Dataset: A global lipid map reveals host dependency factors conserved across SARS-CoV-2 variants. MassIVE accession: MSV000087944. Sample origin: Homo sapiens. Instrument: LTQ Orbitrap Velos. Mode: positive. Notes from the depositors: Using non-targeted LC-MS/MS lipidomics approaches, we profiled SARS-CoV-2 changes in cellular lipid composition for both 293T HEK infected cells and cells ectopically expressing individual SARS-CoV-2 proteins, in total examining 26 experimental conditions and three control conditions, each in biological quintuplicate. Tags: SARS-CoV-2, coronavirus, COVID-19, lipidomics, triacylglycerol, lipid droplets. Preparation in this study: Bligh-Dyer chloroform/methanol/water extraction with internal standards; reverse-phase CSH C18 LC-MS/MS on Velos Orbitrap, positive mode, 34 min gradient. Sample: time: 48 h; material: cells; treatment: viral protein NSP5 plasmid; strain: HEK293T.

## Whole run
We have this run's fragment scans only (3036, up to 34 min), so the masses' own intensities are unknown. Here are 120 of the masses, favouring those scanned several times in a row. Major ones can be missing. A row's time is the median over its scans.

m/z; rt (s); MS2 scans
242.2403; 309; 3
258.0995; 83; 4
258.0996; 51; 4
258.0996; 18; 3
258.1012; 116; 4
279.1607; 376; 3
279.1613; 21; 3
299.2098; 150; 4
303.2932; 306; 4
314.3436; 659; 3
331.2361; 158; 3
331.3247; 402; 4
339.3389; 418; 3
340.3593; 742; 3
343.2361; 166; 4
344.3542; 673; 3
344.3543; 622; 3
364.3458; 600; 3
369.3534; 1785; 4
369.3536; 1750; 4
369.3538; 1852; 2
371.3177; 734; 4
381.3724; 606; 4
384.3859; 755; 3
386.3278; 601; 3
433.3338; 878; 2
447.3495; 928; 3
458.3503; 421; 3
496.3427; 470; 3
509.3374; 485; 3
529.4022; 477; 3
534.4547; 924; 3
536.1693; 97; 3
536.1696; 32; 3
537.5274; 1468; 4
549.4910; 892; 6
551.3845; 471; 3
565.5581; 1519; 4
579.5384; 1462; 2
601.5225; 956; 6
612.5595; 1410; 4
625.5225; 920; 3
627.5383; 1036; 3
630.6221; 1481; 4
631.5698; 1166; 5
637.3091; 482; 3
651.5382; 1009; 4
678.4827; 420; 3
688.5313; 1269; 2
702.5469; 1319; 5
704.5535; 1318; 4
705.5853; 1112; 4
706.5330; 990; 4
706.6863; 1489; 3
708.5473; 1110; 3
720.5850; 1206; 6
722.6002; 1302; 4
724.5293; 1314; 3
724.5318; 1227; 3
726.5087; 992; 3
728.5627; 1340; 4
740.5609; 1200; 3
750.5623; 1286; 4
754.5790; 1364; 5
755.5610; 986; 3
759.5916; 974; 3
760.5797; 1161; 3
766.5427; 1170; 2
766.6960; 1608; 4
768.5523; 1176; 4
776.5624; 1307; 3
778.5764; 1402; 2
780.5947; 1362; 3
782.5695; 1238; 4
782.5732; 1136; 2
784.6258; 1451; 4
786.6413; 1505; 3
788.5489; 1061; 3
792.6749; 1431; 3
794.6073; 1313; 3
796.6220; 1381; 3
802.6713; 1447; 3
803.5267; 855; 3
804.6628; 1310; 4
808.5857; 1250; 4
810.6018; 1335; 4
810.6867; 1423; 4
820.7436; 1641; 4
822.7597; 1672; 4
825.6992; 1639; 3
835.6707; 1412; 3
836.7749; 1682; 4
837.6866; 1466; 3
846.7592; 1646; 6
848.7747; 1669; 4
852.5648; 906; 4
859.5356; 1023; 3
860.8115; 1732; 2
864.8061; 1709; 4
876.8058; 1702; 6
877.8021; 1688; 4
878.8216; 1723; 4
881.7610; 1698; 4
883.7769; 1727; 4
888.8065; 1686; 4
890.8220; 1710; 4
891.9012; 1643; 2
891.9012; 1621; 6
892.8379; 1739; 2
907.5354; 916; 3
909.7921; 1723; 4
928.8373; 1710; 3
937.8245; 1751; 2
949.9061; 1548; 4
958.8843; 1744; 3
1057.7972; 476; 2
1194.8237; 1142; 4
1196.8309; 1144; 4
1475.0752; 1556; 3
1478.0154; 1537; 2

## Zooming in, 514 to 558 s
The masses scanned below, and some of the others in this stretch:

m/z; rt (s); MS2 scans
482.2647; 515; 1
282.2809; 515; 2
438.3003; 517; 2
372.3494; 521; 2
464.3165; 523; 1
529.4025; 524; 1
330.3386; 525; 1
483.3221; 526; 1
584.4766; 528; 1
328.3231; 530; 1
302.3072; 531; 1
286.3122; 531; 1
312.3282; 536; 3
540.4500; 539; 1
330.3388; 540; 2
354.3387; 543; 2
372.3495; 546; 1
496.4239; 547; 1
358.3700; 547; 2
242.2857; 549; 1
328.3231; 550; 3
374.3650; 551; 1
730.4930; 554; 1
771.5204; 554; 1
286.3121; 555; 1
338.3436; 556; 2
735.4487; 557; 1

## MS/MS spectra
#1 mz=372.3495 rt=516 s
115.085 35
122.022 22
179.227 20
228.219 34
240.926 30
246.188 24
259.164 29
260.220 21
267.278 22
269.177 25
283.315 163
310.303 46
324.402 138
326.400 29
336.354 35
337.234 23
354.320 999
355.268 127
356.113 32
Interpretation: Tentative composition C22H46NO3+. Much of the strong signal is not assigned to this ion.

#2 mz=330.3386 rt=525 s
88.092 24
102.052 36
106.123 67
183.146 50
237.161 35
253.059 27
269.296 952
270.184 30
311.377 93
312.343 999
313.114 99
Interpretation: Tentative composition C20H44NO2+. Much of the strong signal is not assigned to this ion.

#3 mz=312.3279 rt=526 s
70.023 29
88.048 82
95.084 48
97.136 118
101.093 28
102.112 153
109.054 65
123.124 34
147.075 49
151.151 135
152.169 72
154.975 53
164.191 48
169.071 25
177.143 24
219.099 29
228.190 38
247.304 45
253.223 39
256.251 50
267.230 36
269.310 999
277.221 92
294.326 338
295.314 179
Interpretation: Tentative composition C20H42NO+. Much of the strong signal is not assigned to this ion.

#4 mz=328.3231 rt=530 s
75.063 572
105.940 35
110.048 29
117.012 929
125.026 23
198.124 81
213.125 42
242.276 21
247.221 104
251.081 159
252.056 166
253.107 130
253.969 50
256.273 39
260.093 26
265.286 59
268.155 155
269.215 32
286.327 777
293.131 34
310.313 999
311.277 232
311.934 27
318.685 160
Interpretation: Neutral losses: H2O to 310.313. The ion is C20H42NO2+. Much of the strong signal is not assigned to this ion.

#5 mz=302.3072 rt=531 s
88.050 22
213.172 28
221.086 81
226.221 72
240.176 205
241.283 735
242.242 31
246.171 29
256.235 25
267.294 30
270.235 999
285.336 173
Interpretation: Tentative composition C18H40NO2+. Much of the strong signal is not assigned to this ion.

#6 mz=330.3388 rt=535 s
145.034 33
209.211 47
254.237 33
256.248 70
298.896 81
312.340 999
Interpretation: Tentative composition C20H44NO2+. Much of the strong signal is not assigned to this ion.

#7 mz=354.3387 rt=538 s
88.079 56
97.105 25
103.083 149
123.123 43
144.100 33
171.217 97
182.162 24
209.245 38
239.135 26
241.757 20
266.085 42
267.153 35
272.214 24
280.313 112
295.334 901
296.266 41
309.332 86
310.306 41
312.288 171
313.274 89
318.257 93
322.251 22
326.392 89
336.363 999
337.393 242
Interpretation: Tentative composition C22H44NO2+. Much of the strong signal is not assigned to this ion.

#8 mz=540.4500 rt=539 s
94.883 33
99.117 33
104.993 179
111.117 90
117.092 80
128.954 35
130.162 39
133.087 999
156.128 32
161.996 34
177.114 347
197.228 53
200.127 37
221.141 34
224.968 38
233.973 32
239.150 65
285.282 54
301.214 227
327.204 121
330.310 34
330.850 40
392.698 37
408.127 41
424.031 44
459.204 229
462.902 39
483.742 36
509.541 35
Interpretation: Peaks explained: 327.204 C14H31O8+, 239.150 C10H23O6+, 117.092 C6H13O2+, 111.117 C8H15+. C28H62NO8+; most likely C28H58O8 as [M+NH4]+. No structure assigned. (p = 0.96). Class: Organooxygen compounds.
Structure candidates for C28H58O8 [M+NH4]+, most likely first:
51% CCCCCCCCCCCCCCOCCOCCOCCOCCOCCOCCOCCO
49% other

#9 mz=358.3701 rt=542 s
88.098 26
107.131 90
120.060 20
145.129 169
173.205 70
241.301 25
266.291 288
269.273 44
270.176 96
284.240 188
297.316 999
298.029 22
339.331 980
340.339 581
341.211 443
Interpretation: The ion is C22H48NO2+.

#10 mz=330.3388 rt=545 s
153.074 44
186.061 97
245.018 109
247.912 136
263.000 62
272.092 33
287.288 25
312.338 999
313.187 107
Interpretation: Tentative composition C20H44NO2+. Much of the strong signal is not assigned to this ion.

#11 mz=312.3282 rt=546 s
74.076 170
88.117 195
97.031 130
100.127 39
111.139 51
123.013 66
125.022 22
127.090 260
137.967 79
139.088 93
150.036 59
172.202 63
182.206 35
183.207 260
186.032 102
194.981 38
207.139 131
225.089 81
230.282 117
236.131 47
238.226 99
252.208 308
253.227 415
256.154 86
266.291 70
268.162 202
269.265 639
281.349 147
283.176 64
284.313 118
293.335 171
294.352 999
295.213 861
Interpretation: Tentative composition C20H42NO+. A better scan would help confirm this. Much of the strong signal is not assigned to this ion.

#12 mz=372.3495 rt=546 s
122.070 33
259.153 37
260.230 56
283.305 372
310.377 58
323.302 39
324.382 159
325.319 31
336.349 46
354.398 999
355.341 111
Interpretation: The ion is C22H46NO3+. A better scan would help confirm this. Much of the strong signal is not assigned to this ion.

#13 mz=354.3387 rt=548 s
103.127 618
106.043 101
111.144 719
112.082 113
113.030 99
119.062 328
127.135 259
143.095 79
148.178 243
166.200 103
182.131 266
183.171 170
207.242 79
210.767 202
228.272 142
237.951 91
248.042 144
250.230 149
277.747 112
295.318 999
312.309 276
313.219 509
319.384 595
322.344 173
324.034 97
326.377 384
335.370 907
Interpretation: Tentative composition C22H44NO2+. Much of the strong signal is not assigned to this ion.

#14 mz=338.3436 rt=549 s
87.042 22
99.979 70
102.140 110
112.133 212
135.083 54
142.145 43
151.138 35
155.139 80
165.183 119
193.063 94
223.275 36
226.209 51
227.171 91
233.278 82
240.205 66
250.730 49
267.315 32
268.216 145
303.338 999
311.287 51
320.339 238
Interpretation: Tentative composition C22H44NO+. A better scan would help confirm this. Much of the strong signal is not assigned to this ion.

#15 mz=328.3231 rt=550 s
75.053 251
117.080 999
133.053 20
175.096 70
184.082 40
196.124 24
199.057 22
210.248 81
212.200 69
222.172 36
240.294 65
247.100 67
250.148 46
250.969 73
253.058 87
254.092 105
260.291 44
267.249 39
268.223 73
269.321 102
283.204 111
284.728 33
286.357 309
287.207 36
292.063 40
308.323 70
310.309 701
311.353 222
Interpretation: Tentative composition C20H42NO2+.

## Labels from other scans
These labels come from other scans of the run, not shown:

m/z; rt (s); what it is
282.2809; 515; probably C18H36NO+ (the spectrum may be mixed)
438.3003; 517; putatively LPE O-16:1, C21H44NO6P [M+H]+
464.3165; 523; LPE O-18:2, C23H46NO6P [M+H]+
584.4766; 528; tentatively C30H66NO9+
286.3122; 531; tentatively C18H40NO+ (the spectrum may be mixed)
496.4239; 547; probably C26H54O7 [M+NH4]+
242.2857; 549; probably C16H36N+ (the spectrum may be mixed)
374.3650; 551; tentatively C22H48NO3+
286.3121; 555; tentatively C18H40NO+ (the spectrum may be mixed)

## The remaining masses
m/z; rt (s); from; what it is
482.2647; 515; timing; probably [M+2Na-H]+ of the molecule that gives 438.3003 (putatively LPE O-16:1)
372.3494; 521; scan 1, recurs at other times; tentatively C22H46NO3+ (the spectrum may be mixed) (perhaps background, or a peak's tail)
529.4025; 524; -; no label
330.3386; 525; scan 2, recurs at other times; tentatively C20H44NO2+ (the spectrum may be mixed) (perhaps background, or a peak's tail)
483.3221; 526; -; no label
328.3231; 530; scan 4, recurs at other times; probably C20H42NO2+ (the spectrum may be mixed) (perhaps background, or a peak's tail)
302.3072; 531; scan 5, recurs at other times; tentatively C18H40NO2+ (the spectrum may be mixed) (perhaps background, or a peak's tail)
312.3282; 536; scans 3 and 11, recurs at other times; tentatively C20H42NO+ (the spectrum may be mixed) (perhaps background, or a peak's tail)
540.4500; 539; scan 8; probably C28H58O8 [M+NH4]+
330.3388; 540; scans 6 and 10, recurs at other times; tentatively C20H44NO2+ (the spectrum may be mixed) (perhaps background, or a peak's tail)
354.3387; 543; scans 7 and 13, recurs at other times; tentatively C22H44NO2+ (the spectrum may be mixed) (perhaps background, or a peak's tail)
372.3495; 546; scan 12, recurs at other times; probably C22H46NO3+ (the spectrum may be mixed) (perhaps background, or a peak's tail)
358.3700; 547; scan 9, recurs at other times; probably C22H48NO2+ (perhaps background, or a peak's tail)
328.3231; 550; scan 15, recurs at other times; tentatively C20H42NO2+ (perhaps background, or a peak's tail)
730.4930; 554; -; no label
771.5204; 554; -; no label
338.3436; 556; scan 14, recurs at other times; tentatively C22H44NO+ (the spectrum may be mixed) (perhaps background, or a peak's tail)
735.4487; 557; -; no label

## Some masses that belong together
- At 517 s, 2 masses probably come from one molecule, putatively LPE O-16:1 (C21H44NO6P): 438.3003 [M+H]+ and 482.2647 [M+2Na-H]+.